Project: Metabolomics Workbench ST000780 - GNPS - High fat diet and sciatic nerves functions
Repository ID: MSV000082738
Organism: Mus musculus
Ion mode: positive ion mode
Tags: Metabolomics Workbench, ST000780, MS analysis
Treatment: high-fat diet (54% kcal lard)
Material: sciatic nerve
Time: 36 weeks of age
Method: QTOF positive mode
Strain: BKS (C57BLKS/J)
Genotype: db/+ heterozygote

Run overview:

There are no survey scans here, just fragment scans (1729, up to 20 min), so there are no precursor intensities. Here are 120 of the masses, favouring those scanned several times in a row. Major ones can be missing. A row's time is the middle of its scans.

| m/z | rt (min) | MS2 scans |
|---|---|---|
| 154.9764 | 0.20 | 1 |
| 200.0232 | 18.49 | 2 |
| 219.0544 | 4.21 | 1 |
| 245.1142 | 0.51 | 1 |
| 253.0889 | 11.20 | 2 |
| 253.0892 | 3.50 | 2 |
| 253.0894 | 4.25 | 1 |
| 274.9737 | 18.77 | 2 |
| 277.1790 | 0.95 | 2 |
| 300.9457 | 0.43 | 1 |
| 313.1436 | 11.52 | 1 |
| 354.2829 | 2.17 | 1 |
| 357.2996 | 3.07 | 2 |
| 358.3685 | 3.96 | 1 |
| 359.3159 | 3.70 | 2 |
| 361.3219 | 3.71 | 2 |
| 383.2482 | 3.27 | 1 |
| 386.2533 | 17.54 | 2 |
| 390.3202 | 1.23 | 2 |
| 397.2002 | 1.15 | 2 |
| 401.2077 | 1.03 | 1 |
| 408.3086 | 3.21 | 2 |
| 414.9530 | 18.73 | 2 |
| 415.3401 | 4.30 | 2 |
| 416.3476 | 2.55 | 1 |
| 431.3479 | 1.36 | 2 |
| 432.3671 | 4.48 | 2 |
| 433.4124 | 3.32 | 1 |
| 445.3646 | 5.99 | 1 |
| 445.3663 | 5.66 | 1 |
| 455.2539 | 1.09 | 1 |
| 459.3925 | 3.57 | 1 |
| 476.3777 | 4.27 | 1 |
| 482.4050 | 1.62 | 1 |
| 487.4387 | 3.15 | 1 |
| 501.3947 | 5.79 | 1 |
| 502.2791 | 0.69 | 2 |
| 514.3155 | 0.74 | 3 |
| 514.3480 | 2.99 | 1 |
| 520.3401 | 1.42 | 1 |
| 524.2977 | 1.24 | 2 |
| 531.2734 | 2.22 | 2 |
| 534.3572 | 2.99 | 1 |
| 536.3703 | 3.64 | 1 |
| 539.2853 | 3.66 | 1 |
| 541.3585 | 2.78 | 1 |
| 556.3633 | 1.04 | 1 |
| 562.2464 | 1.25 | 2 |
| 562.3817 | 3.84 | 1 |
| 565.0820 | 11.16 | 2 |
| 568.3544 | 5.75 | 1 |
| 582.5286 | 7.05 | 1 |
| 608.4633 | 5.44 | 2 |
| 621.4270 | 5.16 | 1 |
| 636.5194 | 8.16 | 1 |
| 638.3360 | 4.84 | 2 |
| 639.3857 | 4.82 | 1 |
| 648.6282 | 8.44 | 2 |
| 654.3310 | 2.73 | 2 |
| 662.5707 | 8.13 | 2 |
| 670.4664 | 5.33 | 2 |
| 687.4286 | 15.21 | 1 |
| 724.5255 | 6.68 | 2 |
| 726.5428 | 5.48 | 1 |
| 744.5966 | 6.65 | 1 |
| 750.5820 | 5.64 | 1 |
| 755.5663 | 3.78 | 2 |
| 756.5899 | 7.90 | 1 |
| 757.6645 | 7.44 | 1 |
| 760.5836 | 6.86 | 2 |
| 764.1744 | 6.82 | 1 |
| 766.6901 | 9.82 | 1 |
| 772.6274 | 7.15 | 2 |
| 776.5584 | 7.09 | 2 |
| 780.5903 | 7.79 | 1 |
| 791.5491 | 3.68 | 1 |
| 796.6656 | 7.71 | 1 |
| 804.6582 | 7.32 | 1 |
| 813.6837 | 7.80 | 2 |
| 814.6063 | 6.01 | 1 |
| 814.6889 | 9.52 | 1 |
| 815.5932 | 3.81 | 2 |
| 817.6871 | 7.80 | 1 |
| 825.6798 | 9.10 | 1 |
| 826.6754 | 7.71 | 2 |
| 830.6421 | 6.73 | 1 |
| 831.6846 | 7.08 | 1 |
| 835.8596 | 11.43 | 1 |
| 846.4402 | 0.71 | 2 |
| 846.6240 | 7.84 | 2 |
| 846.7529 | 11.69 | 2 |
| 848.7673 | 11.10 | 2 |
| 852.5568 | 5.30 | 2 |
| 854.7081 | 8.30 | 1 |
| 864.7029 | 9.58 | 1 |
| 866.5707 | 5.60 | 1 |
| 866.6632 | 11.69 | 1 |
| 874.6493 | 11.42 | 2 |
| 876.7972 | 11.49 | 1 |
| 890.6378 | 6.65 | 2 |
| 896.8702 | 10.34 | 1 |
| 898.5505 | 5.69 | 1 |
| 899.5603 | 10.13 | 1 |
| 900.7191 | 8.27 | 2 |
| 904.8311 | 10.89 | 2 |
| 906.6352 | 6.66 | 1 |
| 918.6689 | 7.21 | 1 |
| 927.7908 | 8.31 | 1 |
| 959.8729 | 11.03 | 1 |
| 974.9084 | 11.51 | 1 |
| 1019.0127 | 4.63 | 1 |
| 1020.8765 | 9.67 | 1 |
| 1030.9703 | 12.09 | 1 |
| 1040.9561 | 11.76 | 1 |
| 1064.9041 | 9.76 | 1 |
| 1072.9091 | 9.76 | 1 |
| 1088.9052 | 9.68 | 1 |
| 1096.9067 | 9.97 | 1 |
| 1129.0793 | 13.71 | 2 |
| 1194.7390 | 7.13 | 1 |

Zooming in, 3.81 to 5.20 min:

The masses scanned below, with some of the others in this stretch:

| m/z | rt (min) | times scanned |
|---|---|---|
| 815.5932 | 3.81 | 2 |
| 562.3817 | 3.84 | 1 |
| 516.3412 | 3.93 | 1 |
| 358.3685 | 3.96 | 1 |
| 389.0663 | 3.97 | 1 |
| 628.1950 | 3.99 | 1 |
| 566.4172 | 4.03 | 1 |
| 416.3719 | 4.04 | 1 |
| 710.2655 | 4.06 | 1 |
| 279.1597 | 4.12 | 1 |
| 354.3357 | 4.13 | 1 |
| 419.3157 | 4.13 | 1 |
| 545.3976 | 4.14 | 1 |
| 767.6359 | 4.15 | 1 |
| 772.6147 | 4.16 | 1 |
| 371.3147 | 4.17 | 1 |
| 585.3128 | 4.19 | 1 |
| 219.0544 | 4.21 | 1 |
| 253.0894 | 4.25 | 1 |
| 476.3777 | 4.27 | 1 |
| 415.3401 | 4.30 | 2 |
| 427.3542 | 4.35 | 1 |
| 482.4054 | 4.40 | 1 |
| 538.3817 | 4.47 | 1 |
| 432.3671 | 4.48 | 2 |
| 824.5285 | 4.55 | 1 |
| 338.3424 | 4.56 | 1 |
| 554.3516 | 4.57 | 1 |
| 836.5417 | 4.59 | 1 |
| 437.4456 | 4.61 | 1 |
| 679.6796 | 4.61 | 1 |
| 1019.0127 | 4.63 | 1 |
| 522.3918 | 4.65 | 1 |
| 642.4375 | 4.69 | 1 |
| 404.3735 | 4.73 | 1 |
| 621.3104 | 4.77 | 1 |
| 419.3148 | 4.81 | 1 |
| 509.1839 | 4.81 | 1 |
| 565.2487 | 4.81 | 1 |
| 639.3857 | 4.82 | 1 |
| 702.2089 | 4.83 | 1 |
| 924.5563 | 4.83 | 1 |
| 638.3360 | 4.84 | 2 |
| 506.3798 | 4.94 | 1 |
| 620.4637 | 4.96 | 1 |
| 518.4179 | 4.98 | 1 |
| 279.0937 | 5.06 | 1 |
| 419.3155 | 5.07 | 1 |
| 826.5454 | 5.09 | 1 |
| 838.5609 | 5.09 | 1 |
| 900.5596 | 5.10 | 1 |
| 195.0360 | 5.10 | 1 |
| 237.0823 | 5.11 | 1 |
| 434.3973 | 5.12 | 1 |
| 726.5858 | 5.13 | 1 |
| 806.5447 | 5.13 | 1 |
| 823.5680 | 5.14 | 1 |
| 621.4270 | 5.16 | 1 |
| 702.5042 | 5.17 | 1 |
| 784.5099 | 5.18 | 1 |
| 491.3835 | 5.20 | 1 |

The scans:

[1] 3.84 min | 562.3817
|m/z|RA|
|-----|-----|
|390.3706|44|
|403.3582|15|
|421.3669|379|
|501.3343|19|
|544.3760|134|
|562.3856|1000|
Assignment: Tentatively the lipid LPE 24:2 (C29H56NO7P, [M+H]+).
Assigned peaks:
- 403.3582 C27H47O2+
- 421.3669 C27H49O3+
- 501.3343 C27H50O6P+ (C2H7NO lost)
- 544.3760 C29H55NO6P+ (H2O lost)
- 562.3856 precursor

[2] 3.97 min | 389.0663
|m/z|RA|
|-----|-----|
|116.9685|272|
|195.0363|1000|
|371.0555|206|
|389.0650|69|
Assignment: The ion at 195.0363 would be the monomer if this is a proton-bound dimer. Losses from the precursor: H2O to 371.0555. Formula candidates: C13H18N4O6PS+, score 0.19. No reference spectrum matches.

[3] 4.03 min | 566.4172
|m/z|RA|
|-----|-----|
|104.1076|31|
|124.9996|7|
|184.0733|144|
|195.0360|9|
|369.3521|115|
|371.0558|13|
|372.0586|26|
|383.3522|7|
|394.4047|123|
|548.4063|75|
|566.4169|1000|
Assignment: Lipid: LPC 21:0 (C29H60NO7P, [M+H]+).
Assigned peaks:
- 104.1076 C5H14NO+
- 124.9996 C2H6O4P+
- 184.0733 C5H15NO4P+
- 369.3521 C27H45+
- 383.3522 C24H47O3+
- 394.4047 C26H52NO+
- 548.4063 C29H59NO6P+ (H2O lost)
- 566.4169 precursor

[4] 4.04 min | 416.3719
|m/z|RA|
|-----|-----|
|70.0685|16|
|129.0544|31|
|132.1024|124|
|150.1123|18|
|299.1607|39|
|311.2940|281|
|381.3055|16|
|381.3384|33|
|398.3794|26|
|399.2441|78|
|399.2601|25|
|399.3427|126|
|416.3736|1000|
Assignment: Losses from the precursor: H2O + NH3 to 381.3384. Fragments with one fitting formula: 150.1123 C6H16NO3+. Formula: undetermined. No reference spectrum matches.

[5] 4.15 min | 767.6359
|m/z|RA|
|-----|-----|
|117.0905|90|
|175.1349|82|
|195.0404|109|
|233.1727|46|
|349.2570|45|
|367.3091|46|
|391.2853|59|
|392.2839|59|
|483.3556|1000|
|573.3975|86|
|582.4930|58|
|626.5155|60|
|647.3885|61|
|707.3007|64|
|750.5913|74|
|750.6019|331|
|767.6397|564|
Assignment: Ion formula probably C44H88NaO8+. Another ion of the same compound would help confirm this.

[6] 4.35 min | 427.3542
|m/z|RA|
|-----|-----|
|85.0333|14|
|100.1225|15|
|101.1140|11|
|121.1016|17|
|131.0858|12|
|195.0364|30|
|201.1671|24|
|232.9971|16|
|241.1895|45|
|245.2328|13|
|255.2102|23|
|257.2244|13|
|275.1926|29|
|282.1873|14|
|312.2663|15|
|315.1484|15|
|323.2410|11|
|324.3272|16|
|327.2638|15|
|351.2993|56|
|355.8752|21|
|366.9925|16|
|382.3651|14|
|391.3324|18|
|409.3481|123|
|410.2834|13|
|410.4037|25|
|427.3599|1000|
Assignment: Ion formula probably C29H47O2+. This spectrum alone may not be enough to confirm it.

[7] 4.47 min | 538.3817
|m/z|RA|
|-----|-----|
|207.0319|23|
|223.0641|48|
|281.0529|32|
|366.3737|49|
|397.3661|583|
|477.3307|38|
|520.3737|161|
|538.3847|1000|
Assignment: Tentatively the lipid LPE 22:0 (C27H56NO7P, [M+H]+).
Assigned peaks:
- 366.3737 C24H48NO+
- 397.3661 C25H49O3+
- 520.3737 C27H55NO6P+ (H2O lost)
- 538.3847 precursor

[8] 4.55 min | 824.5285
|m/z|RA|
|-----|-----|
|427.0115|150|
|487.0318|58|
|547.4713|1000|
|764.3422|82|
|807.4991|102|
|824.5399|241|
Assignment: phosphatidylinositol; PI 32:2; C41H75O13P; [M+NH4]+. Only the total of carbons and double bonds is known.
Assigned peaks:
- 547.4713 C35H63O4+
- 807.4991 C41H76O13P+ (NH3 lost)
- 824.5399 precursor

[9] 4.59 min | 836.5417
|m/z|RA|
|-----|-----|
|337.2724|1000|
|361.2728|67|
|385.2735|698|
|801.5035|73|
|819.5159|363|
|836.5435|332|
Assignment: Ion C46H79NO10P+, likely [M+NH4]+ of C46H75O10P; structure open.
Assigned peaks:
- 337.2724 C21H37O3+
- 361.2728 C23H37O3+
- 801.5035 C46H74O9P+ (H2O + NH3 lost)
- 819.5159 C46H76O10P+ (NH3 lost)
- 836.5435 precursor

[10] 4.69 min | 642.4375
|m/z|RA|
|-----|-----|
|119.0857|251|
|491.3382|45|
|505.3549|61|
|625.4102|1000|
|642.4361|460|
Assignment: Formula candidates: C38H60NO7+, score 0.52. If right, neutral C38H56O7, [M+NH4]+. If C38H60NO7+: fragments: 625.4102 C38H57O7+, 505.3549 C30H49O6+, 491.3382 C29H47O6+, 119.0857 C9H11+. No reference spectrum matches.

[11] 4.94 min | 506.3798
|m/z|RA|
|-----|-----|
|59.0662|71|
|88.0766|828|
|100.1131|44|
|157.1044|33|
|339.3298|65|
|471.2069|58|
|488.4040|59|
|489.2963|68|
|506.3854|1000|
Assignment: Fragments with one fitting formula: 100.1131 C6H14N+, 88.0766 C4H10NO+. Formula: undetermined. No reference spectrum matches.

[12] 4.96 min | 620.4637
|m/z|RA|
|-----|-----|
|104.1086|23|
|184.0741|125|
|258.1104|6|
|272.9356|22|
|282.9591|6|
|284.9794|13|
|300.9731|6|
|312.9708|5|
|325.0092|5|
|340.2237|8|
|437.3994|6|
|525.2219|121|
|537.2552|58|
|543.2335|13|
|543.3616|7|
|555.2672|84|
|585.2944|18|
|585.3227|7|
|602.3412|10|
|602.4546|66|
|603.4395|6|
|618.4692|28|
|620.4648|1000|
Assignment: Ion formula probably C33H67NO7P+.

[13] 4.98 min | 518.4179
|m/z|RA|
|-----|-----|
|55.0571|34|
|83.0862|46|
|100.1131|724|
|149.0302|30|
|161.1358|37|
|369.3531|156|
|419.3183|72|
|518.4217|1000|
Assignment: Fragments with one fitting formula: 100.1131 C6H14N+, 83.0862 C6H11+. Formula: undetermined. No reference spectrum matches.

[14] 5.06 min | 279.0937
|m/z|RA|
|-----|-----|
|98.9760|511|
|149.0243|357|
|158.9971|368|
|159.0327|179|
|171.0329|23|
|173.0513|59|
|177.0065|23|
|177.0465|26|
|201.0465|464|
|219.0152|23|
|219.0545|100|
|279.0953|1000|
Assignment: Ion formula C18H16OP+; adduct and structure open. Some main peaks are unassigned, so the spectrum may be mixed.

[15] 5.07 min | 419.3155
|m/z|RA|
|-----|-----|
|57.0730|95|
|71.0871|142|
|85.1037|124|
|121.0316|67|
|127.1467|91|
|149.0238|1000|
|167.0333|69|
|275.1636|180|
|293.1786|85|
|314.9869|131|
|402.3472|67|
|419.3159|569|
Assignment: [M+H]+ of C26H42O4; a weak lead is Diisononyl phthalate, CC(C)CCCCCCOC(=O)c1ccccc1C(=O)OCCCCCCC(C)C or something close to it. This spectrum alone may not be enough to confirm it.
Possible structures for C26H42O4 [M+H]+ (probability):
- 0.40 Diisononyl phthalate, CC(C)CCCCCCOC(=O)c1ccccc1C(=O)OCCCCCCC(C)C
- 0.06 Bis(3,5,5-trimethylhexyl) phthalate, CC(CCOC(=O)c1ccccc1C(=O)OCCC(C)CC(C)(C)C)CC(C)(C)C
- 0.54 other
Assigned peaks:
- 149.0238 C8H5O3+
- 167.0333 C8H7O4+
- 275.1636 C17H23O3+
- 419.3159 precursor

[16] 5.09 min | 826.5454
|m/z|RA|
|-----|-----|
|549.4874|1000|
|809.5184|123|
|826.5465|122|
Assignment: Tentatively the lipid PI 32:1 (C41H77O13P, [M+NH4]+).
Assigned peaks:
- 549.4874 C35H65O4+
- 809.5184 C41H78O13P+ (NH3 lost)
- 826.5465 precursor

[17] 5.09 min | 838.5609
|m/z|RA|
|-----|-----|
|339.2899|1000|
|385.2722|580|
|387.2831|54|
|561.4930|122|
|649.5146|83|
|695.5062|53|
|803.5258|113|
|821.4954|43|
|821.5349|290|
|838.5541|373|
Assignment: Ion formula probably C46H81NO10P+.
Assigned peaks:
- 339.2899 C21H39O3+
- 803.5258 C46H76O9P+ (H2O + NH3 lost)
- 821.5349 C46H78O10P+ (NH3 lost)
- 838.5541 precursor

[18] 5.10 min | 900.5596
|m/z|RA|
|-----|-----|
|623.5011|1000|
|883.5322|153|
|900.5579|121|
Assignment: Ion C47H83NO13P+, likely [M+NH4]+ of C47H79O13P; structure open. Likely class: Glycerophospholipids.
Assigned peaks:
- 883.5322 C47H80O13P+ (NH3 lost)
- 900.5579 precursor

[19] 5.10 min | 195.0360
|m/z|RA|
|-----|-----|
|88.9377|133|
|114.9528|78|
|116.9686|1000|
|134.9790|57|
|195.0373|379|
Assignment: Likely inorganic or metal-containing ion.

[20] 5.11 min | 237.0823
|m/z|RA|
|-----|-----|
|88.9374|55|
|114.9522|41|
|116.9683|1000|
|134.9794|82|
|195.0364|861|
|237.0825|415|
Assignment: Likely inorganic or metal-containing ion.

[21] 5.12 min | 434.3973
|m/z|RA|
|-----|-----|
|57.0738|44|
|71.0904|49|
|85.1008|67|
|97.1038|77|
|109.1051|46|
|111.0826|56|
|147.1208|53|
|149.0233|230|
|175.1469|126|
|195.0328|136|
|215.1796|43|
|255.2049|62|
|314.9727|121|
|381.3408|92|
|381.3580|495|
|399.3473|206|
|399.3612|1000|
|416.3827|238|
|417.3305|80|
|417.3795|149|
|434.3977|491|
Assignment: Ion formula probably C28H52NO2+.

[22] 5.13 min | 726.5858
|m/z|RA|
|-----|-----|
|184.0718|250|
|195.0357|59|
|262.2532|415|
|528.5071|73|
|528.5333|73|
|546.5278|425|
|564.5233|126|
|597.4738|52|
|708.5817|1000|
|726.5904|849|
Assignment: Ion C42H80NO8+, likely [M+H]+ of C42H79NO8; structure open.
Assigned peaks:
- 262.2532 C18H32N+
- 528.5333 C33H70NO3+
- 546.5278 C36H68NO2+
- 597.4738 C35H65O7+
- 708.5817 C42H78NO7+ (H2O lost)
- 726.5904 precursor

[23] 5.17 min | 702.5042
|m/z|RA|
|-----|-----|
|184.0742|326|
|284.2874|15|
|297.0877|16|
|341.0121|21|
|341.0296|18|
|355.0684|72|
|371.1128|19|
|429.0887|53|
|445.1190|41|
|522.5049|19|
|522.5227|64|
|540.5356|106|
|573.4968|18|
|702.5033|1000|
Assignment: [M+H]+ of PC 30:2, C38H72NO8P (rule-based lipid annotation).
Assigned peaks:
- 184.0742 C5H15NO4P+
- 297.0877 C14H18O5P+
- 522.5049 C37H64N+
- 522.5227 C34H68NO2+
- 540.5356 C34H70NO3+
- 702.5033 precursor

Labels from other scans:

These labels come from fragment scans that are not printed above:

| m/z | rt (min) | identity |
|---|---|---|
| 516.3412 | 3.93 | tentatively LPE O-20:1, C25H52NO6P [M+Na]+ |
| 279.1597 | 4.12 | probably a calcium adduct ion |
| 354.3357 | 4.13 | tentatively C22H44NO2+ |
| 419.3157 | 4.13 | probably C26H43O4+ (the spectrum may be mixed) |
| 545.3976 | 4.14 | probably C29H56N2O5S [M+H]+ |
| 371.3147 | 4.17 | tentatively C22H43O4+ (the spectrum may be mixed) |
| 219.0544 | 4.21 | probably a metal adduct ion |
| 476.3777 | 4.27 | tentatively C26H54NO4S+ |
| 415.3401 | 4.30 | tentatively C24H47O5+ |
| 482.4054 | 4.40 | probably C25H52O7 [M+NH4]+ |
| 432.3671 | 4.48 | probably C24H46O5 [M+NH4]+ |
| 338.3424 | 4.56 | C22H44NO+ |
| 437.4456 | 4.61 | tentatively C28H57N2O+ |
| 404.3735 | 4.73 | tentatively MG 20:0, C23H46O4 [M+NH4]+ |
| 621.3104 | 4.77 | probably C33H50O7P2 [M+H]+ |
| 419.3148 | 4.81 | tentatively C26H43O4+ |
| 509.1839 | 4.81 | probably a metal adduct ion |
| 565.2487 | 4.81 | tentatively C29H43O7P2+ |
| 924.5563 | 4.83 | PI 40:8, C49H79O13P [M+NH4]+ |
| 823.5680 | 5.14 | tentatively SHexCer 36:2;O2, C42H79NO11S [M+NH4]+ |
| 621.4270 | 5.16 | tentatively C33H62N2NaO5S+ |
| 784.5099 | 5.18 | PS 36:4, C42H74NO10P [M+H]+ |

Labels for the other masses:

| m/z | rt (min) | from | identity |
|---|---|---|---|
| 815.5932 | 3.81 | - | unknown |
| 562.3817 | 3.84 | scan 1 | tentatively LPE 24:2, C29H56NO7P [M+H]+ |
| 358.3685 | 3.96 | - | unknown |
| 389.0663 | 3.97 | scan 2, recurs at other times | unknown (perhaps background, or a peak's tail) |
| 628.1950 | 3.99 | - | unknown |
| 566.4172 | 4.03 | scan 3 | LPC 21:0, C29H60NO7P [M+H]+ |
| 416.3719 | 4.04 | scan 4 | unknown |
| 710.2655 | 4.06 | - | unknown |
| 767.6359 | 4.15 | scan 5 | tentatively C44H88NaO8+ |
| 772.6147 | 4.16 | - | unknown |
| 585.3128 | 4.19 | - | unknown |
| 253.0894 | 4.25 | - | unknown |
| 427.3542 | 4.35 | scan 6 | tentatively C29H47O2+ |
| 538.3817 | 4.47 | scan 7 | tentatively LPE 22:0, C27H56NO7P [M+H]+ |
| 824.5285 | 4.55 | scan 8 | PI 32:2, C41H75O13P [M+NH4]+ |
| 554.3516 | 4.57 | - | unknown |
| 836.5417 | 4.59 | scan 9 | probably C46H75O10P [M+NH4]+ |
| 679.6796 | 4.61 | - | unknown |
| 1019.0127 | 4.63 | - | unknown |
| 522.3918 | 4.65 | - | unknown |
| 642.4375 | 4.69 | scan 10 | unknown |
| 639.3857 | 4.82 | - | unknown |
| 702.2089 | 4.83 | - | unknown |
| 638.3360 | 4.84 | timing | probably [M+NH4]+ of the molecule that gives 621.3104 (C33H50O7P2) |
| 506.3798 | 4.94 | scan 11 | unknown |
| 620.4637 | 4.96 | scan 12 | tentatively C33H67NO7P+ |
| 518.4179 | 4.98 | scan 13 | unknown |
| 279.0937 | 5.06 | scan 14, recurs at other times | probably C18H16OP+ (the spectrum may be mixed) (perhaps background, or a peak's tail) |
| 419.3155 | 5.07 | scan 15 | tentatively Diisononyl phthalate or an isomer, C26H42O4 [M+H]+, usually a lab contaminant |
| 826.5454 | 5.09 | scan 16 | tentatively PI 32:1, C41H77O13P [M+NH4]+ |
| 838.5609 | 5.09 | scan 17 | tentatively C46H81NO10P+ |
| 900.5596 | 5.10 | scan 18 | probably C47H79O13P [M+NH4]+ |
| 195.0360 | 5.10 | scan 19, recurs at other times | probably an inorganic or metal-containing ion (perhaps background, or a peak's tail) |
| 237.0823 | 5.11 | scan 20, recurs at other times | probably an inorganic or metal-containing ion (perhaps background, or a peak's tail) |
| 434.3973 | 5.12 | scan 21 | tentatively C28H52NO2+ |
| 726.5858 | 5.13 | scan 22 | probably C42H79NO8 [M+H]+ |
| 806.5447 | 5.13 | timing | probably [M+H]+ of the molecule that gives 823.5680 (tentatively SHexCer 36:2;O2) |
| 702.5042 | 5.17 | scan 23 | PC 30:2, C38H72NO8P [M+H]+ |
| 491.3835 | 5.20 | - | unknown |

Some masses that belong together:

- At 4.77 min, 2 masses probably come from one molecule, C33H50O7P2: 621.3104 [M+H]+ and 638.3360 [M+NH4]+.
- At 5.14 min, 2 masses probably come from one molecule, tentatively SHexCer 36:2;O2 (C42H79NO11S): 823.5680 [M+NH4]+ and 806.5447 [M+H]+.